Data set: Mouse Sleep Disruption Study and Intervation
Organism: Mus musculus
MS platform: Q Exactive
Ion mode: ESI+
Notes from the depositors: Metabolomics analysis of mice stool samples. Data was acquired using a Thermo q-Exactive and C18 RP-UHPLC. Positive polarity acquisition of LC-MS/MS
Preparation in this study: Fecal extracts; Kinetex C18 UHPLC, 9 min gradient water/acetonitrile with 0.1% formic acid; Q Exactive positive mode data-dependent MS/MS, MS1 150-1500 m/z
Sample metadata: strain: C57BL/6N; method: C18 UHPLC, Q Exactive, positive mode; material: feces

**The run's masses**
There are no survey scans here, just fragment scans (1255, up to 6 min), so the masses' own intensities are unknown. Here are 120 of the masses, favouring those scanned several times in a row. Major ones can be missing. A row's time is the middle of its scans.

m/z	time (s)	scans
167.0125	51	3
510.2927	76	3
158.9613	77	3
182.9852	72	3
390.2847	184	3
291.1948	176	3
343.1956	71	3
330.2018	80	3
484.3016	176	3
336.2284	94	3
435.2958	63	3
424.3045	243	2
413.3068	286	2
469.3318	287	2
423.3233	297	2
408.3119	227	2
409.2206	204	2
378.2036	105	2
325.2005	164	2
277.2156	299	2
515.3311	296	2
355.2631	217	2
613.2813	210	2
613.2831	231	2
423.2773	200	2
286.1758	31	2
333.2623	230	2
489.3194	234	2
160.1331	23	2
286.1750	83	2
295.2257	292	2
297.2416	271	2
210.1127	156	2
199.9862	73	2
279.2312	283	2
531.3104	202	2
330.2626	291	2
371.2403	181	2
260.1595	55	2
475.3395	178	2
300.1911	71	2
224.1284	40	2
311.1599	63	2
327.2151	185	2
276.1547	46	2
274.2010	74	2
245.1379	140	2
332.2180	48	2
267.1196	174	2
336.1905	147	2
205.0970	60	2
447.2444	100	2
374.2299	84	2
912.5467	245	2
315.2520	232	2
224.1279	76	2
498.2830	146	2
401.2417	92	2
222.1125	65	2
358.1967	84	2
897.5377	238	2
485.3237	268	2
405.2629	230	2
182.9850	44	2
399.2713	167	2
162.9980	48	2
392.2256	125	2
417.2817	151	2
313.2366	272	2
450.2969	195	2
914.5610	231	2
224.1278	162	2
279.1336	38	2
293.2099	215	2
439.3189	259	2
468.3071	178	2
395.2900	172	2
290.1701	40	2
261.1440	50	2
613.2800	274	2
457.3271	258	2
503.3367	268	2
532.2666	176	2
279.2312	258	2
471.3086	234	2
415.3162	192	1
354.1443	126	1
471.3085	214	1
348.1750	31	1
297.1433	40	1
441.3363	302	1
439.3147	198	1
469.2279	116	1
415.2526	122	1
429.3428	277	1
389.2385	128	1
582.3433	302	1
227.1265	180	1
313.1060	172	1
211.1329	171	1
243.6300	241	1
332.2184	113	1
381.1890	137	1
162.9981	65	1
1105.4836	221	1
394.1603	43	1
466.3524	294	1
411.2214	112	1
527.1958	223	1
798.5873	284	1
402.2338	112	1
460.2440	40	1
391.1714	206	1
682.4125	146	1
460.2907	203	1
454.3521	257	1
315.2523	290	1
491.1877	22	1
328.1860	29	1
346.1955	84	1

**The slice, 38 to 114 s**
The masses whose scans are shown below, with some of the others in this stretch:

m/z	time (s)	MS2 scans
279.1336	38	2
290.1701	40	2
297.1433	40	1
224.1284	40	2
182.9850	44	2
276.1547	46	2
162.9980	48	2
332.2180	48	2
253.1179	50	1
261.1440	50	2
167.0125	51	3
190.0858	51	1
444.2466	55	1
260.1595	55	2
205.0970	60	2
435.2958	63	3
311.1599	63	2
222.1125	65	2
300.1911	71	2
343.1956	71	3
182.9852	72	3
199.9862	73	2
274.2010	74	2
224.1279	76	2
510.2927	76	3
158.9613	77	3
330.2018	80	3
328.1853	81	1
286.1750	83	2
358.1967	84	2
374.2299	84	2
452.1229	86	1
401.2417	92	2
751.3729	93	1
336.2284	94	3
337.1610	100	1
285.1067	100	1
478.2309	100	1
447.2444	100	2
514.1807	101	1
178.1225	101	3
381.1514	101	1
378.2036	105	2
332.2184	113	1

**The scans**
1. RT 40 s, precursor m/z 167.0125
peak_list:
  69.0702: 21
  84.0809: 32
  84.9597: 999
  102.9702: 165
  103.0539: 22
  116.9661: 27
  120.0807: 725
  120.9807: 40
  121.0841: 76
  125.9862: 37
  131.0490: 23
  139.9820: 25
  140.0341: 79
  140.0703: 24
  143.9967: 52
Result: Probably not a sample metabolite as such: calcium adduct ion, CaC5H7N2O2+.

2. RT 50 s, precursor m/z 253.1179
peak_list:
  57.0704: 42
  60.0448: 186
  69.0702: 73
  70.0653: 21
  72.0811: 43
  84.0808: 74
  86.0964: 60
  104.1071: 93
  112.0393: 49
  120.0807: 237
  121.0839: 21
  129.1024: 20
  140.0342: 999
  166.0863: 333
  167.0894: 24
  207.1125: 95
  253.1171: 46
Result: Likely formula C12H16N2O4 ([M+H]+, ion C12H17N2O4+). Class: Carboxylic acids and derivatives.
Fragment ions: m/z 253.1171 C12H17N2O4+ precursor; m/z 207.1125 C11H15N2O2+ (CH2O2 lost); m/z 166.0863 C9H12NO2+ (C3H5NO2 lost); m/z 140.0342 C6H6NO3+ (C6H11NO lost); m/z 120.0807 C8H10N+ (C4H7NO4 lost); m/z 112.0393 C5H6NO2+ (C7H11NO2 lost); m/z 86.0964 C5H12N+ (C7H5NO4 lost); m/z 84.0808 C5H10N+ (C7H7NO4 lost); m/z 72.0811 C4H10N+ (C8H7NO4 lost); m/z 69.0702 C5H9+ (C7H8N2O4 lost); m/z 60.0448 C2H6NO+ (C10H11NO3 lost); m/z 57.0704 C4H9+ (C8H8N2O4 lost)

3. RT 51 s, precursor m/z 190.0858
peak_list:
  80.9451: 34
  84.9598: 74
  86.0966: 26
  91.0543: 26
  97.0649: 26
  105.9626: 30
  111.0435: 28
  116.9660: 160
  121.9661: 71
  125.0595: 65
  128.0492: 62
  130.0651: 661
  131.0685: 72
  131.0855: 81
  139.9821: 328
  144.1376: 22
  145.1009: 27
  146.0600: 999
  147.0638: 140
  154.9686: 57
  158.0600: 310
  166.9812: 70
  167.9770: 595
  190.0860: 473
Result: Likely formula C11H11NO2 ([M+H]+, ion C11H12NO2+).
Fragment ions: m/z 190.0860 C11H12NO2+ precursor; m/z 158.0600 C10H8NO+ (CH4O lost); m/z 146.0600 C9H8NO+ (C2H4O lost); m/z 131.0855 C10H11+ (CHNO2 lost); m/z 130.0651 C9H8N+ (C2H4O2 lost); m/z 128.0492 C9H6N+ (C2H6O2 lost); m/z 125.0595 C7H9O2+ (C4H3N lost)

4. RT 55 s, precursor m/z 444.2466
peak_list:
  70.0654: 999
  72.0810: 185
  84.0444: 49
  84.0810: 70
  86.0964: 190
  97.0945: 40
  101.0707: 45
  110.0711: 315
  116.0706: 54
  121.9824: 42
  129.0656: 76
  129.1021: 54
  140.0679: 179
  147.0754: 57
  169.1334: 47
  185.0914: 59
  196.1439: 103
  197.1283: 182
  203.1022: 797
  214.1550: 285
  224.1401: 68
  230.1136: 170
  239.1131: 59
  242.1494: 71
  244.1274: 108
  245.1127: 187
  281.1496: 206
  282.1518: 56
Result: Likely formula C19H33N5O7 ([M+H]+, ion C19H34N5O7+).
Fragment ions: m/z 281.1496 C14H21N2O4+ (C5H13N3O3 lost); m/z 245.1127 C10H17N2O5+ (C9H17N3O2 lost); m/z 242.1494 C11H20N3O3+; m/z 230.1136 C9H16N3O4+; m/z 224.1401 C11H18N3O2+; m/z 214.1550 C10H20N3O2+; m/z 203.1022 C8H15N2O4+; m/z 197.1283 C10H17N2O2+; m/z 196.1439 C10H18N3O+; m/z 185.0914 C8H13N2O3+; m/z 169.1334 C9H17N2O+; m/z 147.0754 C5H11N2O3+; m/z 129.1021 C6H13N2O+; m/z 129.0656 C5H9N2O2+; m/z 116.0706 C5H10NO2+; m/z 110.0711 C5H8N3+; m/z 101.0707 C4H9N2O+; m/z 86.0964 C5H12N+; m/z 84.0810 C5H10N+; m/z 84.0444 C4H6NO+; m/z 72.0810 C4H10N+; m/z 70.0654 C4H8N+

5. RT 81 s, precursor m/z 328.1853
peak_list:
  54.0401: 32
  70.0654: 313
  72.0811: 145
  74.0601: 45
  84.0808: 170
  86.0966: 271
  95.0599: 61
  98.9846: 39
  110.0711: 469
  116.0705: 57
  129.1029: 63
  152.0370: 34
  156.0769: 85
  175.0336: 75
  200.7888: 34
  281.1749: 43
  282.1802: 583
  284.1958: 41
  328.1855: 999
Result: Likely formula C15H25N3O5 ([M+H]+, ion C15H26N3O5+).
Fragment ions: m/z 328.1855 C15H26N3O5+ precursor; m/z 284.1958 C14H26N3O3+ (CO2 lost); m/z 282.1802 C14H24N3O3+ (CH2O2 lost); m/z 156.0769 C6H10N3O2+ (C9H16O3 lost); m/z 129.1029 C6H13N2O+ (C9H13NO4 lost); m/z 116.0705 C5H10NO2+; m/z 110.0711 C5H8N3+; m/z 95.0599 C5H7N2+; m/z 86.0966 C5H12N+; m/z 84.0808 C5H10N+; m/z 74.0601 C3H8NO+; m/z 72.0811 C4H10N+; m/z 70.0654 C4H8N+
Candidates for C15H25N3O5 [M+H]+, with the chance of each: O=C(CCCCCCC(O)CO)NC(Cc1cnc[nH]1)C(=O)O (in silico) (0.11); something else (0.89)

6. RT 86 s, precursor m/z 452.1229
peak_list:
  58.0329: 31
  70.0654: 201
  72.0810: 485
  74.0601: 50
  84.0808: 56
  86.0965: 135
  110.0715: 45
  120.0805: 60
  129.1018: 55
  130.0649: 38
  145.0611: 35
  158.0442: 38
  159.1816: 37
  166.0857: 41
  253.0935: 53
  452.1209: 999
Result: Tentative composition C16H23N5NaO7S+. This ion alone may not settle the call.
Fragment ions: m/z 452.1209 C16H23N5NaO7S+ precursor; m/z 166.0857 C9H12NO2+; m/z 145.0611 C5H9N2O3+; m/z 130.0649 C9H8N+; m/z 129.1018 C6H13N2O+; m/z 120.0805 C8H10N+; m/z 110.0715 C5H8N3+; m/z 86.0965 C5H12N+; m/z 84.0808 C5H10N+; m/z 74.0601 C3H8NO+; m/z 72.0810 C4H10N+; m/z 70.0654 C4H8N+

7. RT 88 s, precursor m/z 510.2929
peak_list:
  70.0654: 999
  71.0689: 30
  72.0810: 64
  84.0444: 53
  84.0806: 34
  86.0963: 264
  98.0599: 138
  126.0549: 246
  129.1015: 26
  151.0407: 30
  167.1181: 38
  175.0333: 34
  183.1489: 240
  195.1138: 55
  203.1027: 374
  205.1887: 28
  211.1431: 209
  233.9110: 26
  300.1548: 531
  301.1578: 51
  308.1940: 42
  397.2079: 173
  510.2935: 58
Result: Likely formula C24H39N5O7 ([M+H]+, ion C24H40N5O7+). Class: Polypeptides.
Fragment ions: m/z 510.2935 C24H40N5O7+ precursor; m/z 397.2079 C18H29N4O6+ (C6H11NO lost); m/z 300.1548 C13H22N3O5+; m/z 211.1431 C11H19N2O2+; m/z 203.1027 C8H15N2O4+; m/z 195.1138 C10H15N2O2+; m/z 183.1489 C10H19N2O+; m/z 126.0549 C6H8NO2+; m/z 98.0599 C5H8NO+; m/z 86.0963 C5H12N+; m/z 84.0444 C4H6NO+; m/z 72.0810 C4H10N+; m/z 70.0654 C4H8N+

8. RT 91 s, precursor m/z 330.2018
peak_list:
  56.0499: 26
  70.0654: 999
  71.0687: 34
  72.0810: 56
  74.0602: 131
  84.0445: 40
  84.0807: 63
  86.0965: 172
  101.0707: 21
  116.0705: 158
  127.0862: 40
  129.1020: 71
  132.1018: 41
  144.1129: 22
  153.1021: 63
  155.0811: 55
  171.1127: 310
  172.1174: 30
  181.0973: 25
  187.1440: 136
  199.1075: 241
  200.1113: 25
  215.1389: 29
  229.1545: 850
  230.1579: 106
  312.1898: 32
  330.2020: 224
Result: Level 3: related to the [M+H]+ ion of H-thr-pro-oh, CC(O)C(N)C(=O)N1CCCC1C(=O)O, with +C6H11NO (+113.0841 Da). Ion C15H28N3O5+, neutral C15H27N3O5. The formula is firmer than the structure.
Fragment ions: m/z 330.2020 C15H28N3O5+ precursor; m/z 312.1898 C15H26N3O4+ (H2O lost); m/z 229.1545 C11H21N2O3+ (C4H7NO2 lost); m/z 215.1389 C10H19N2O3+ (C5H9NO2 lost); m/z 199.1075 C9H15N2O3+ (C6H13NO2 lost); m/z 187.1440 C9H19N2O2+ (C6H9NO3 lost); m/z 181.0973 C9H13N2O2+ (C6H15NO3 lost); m/z 171.1127 C8H15N2O2+ (C7H13NO3 lost); m/z 155.0811 C7H11N2O2+ (C8H17NO3 lost); m/z 153.1021 C8H13N2O+ (C7H15NO4 lost); m/z 129.1020 C6H13N2O+; m/z 116.0705 C5H10NO2+; m/z 101.0707 C4H9N2O+; m/z 86.0965 C5H12N+; m/z 84.0807 C5H10N+; m/z 84.0445 C4H6NO+; m/z 74.0602 C3H8NO+; m/z 72.0810 C4H10N+; m/z 70.0654 C4H8N+; m/z 56.0499 C3H6N+

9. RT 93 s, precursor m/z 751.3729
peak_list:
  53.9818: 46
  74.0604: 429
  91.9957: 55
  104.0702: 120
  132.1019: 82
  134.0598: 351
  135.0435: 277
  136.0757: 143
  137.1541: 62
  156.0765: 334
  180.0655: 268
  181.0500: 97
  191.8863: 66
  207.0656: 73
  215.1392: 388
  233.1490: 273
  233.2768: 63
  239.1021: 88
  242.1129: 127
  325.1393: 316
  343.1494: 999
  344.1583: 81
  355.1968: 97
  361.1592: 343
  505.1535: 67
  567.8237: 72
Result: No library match. No confident formula. Low-mass fragments fit 104.0702 C4H10NO2+, 74.0604 C3H8NO+.

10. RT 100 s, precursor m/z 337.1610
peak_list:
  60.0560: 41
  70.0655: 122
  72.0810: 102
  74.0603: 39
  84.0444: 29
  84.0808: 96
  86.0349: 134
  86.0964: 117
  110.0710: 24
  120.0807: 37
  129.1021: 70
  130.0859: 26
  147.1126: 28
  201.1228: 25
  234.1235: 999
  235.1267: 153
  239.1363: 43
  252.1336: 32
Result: Reads as metal adduct ion.

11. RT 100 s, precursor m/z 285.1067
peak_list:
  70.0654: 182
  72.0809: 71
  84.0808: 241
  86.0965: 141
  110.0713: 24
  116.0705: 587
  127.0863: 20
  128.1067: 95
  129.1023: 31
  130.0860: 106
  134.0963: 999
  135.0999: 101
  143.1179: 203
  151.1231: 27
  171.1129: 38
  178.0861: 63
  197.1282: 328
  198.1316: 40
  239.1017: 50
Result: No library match. Ranked ion formulas (unconfirmed): C12H17N2O6+ 0.76. The first would be C12H16N2O6 as [M+H]+. If C12H17N2O6+: fragments: 239.1017 C11H15N2O4+, 197.1282 C10H17N2O2+, 178.0861 C10H12NO2+, 134.0963 C9H12N+, 130.0860 C6H12NO2+, 128.1067 C7H14NO+, 116.0705 C5H10NO2+, 86.0965 C5H12N+, 84.0808 C5H10N+, 72.0809 C4H10N+, 70.0654 C4H8N+.

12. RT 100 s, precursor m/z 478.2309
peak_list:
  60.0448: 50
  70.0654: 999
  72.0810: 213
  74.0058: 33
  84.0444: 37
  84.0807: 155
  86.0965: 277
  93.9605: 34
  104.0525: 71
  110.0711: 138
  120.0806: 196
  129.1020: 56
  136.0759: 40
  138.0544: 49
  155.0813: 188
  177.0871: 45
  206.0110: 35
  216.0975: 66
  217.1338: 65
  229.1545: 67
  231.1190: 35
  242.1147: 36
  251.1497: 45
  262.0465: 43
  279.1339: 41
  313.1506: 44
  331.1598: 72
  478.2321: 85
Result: Likely formula C19H35N5O7S ([M+H]+, ion C19H36N5O7S+). A better scan would help confirm this.
Fragment ions: m/z 478.2321 C19H36N5O7S+ precursor; m/z 313.1506 C13H21N4O5+ (C6H15NO2S lost); m/z 279.1339 C14H19N2O4+; m/z 229.1545 C11H21N2O3+; m/z 217.1338 C13H17N2O+; m/z 216.0975 C8H14N3O4+; m/z 177.0871 C6H13N2O4+; m/z 155.0813 C7H11N2O2+; m/z 138.0544 C7H8NO2+; m/z 136.0759 C8H10NO+; m/z 129.1020 C6H13N2O+; m/z 120.0806 C8H10N+; m/z 110.0711 C5H8N3+; m/z 104.0525 C4H10NS+; m/z 86.0965 C5H12N+; m/z 84.0807 C5H10N+; m/z 72.0810 C4H10N+; m/z 70.0654 C4H8N+; m/z 60.0448 C2H6NO+

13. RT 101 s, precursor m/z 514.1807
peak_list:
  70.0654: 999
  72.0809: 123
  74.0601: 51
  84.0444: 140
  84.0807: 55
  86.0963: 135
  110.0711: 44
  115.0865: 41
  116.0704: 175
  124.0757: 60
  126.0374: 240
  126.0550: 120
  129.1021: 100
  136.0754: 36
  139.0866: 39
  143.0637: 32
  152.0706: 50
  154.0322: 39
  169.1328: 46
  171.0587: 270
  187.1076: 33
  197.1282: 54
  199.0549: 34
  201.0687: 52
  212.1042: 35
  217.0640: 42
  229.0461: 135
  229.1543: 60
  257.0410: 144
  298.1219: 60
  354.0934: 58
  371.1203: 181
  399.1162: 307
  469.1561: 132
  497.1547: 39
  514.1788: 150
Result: Likely formula C21H31N5O6S2 ([M+H]+, ion C21H32N5O6S2+). A better scan would help confirm this.
Fragment ions: m/z 514.1788 C21H32N5O6S2+ precursor; m/z 469.1561 C20H29N4O5S2+ (CH3NO lost); m/z 399.1162 C16H23N4O4S2+ (C5H9NO2 lost); m/z 371.1203 C15H23N4O3S2+ (C6H9NO3 lost); m/z 354.0934 C15H20N3O3S2+ (C6H12N2O3 lost); m/z 298.1219 C13H20N3O3S+; m/z 229.1543 C11H21N2O3+; m/z 197.1282 C10H17N2O2+; m/z 171.0587 C7H11N2OS+; m/z 169.1328 C9H17N2O+; m/z 152.0706 C8H10NO2+; m/z 129.1021 C6H13N2O+; m/z 126.0550 C6H8NO2+; m/z 126.0374 C6H8NS+; m/z 124.0757 C7H10NO+; m/z 116.0704 C5H10NO2+; m/z 115.0865 C5H11N2O+; m/z 110.0711 C5H8N3+; m/z 86.0963 C5H12N+; m/z 84.0807 C5H10N+; m/z 84.0444 C4H6NO+; m/z 74.0601 C3H8NO+; m/z 72.0809 C4H10N+; m/z 70.0654 C4H8N+
Candidates for C21H31N5O6S2 [M+H]+, with the chance of each: NC1CSSCC(C(=O)N2CCCC2C(=O)O)NC(=O)C2CCCN2C(=O)C2CCCN2C1=O (in silico) (0.11); something else (0.89)

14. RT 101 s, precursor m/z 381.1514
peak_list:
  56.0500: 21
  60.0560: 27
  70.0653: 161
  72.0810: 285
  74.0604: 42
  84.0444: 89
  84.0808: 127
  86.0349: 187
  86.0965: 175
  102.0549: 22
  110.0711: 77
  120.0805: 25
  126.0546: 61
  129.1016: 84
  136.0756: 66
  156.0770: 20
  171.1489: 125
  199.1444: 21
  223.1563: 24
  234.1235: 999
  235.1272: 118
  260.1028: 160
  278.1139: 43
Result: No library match. No confident formula. Low-mass fragments fit 86.0965 C5H12N+, 84.0808 C5H10N+, 84.0444 C4H6NO+, 72.0810 C4H10N+, 70.0653 C4H8N+.

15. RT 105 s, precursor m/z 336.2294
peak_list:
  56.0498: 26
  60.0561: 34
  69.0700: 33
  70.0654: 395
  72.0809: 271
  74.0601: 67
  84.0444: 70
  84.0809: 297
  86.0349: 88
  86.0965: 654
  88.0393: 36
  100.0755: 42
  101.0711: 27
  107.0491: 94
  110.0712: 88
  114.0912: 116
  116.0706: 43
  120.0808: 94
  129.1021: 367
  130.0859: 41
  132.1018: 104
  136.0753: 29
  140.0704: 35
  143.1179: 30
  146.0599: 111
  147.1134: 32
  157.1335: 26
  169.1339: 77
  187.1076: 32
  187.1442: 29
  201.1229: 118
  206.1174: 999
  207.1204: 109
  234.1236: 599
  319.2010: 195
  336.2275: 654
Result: Likely formula C18H29N3O3 ([M+H]+, ion C18H30N3O3+).
Fragment ions: m/z 336.2275 C18H30N3O3+ precursor; m/z 319.2010 C18H27N2O3+ (NH3 lost); m/z 234.1236 C12H16N3O2+ (C6H14O lost); m/z 206.1174 C12H16NO2+ (C6H14N2O lost); m/z 201.1229 C9H17N2O3+ (C9H13N lost); m/z 169.1339 C9H17N2O+ (C9H13NO2 lost); m/z 146.0599 C9H8NO+ (C9H22N2O2 lost); m/z 132.1018 C6H14NO2+; m/z 130.0859 C6H12NO2+; m/z 129.1021 C6H13N2O+; m/z 120.0808 C8H10N+; m/z 116.0706 C5H10NO2+; m/z 114.0912 C6H12NO+; m/z 110.0712 C5H8N3+; m/z 107.0491 C7H7O+; m/z 100.0755 C5H10NO+; m/z 86.0965 C5H12N+; m/z 84.0809 C5H10N+; m/z 84.0444 C4H6NO+; m/z 74.0601 C3H8NO+; m/z 72.0809 C4H10N+; m/z 70.0654 C4H8N+
Candidates for C18H29N3O3 [M+H]+, with the chance of each: CC(=O)NCCCCNCCCNC(=O)CCc1ccc(O)cc1 (in silico) (0.15); CC(=O)NCCCNCCCCNC(=O)CCc1ccc(O)cc1 (in silico) (0.03); something else (0.82)

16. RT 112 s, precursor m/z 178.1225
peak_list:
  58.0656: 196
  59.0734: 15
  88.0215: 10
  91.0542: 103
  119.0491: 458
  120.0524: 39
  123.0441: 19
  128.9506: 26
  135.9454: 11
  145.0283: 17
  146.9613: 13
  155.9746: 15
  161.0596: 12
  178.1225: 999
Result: [M]+ of C11H16NO, probably trimethyl(phenacyl)azanium, C[N+](C)(C)CC(=O)c1ccccc1. A better scan would help confirm this.
Fragment ions: m/z 178.1225 C11H16NO+ precursor; m/z 119.0491 C8H7O+ (piece *CC(=O)c1ccccc1); m/z 91.0542 C7H7+ (C4H9NO lost); m/z 58.0656 C3H8N+ dimethyliminium
Candidates for C11H16NO [M]+, with the chance of each: trimethyl(phenacyl)azanium, C[N+](C)(C)CC(=O)c1ccccc1 (0.72); something else (0.28)

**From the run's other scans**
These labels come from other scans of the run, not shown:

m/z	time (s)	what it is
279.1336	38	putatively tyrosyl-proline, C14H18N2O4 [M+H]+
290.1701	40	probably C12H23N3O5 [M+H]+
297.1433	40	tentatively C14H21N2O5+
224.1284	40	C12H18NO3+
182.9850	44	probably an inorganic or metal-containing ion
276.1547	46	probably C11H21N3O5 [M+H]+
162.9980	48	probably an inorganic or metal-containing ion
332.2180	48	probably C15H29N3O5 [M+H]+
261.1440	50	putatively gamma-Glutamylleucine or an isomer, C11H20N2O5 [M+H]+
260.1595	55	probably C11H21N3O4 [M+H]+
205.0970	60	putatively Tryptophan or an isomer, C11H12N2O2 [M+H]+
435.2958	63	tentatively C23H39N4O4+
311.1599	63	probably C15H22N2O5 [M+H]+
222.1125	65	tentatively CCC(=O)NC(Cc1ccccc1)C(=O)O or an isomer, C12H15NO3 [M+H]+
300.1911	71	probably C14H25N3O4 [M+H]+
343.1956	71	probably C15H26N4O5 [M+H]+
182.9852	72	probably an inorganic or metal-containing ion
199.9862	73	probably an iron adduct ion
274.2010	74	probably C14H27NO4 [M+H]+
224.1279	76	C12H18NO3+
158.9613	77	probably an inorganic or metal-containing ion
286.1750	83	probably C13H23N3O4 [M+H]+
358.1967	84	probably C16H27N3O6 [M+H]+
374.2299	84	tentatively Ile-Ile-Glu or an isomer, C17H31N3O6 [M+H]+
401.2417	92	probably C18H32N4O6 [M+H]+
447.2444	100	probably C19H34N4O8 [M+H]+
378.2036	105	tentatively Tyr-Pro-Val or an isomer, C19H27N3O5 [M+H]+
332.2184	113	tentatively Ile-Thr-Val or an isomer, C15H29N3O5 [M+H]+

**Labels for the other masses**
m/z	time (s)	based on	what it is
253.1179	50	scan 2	probably C12H16N2O4 [M+H]+
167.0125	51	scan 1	probably a calcium adduct ion
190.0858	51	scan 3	probably C11H11NO2 [M+H]+
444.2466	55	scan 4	probably C19H33N5O7 [M+H]+
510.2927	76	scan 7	probably C24H39N5O7 [M+H]+
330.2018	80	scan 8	probably C15H27N3O5 [M+H]+
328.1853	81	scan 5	probably C15H25N3O5 [M+H]+
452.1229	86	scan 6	tentatively C16H23N5NaO7S+
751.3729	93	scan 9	unknown
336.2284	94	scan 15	probably C18H29N3O3 [M+H]+
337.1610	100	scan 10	probably a metal adduct ion
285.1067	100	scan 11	unknown
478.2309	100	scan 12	probably C19H35N5O7S [M+H]+
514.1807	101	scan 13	probably C21H31N5O6S2 [M+H]+
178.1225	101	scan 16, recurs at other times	likely trimethyl(phenacyl)azanium, C11H16NO [M]+ (perhaps background, or a peak's tail)
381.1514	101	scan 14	unknown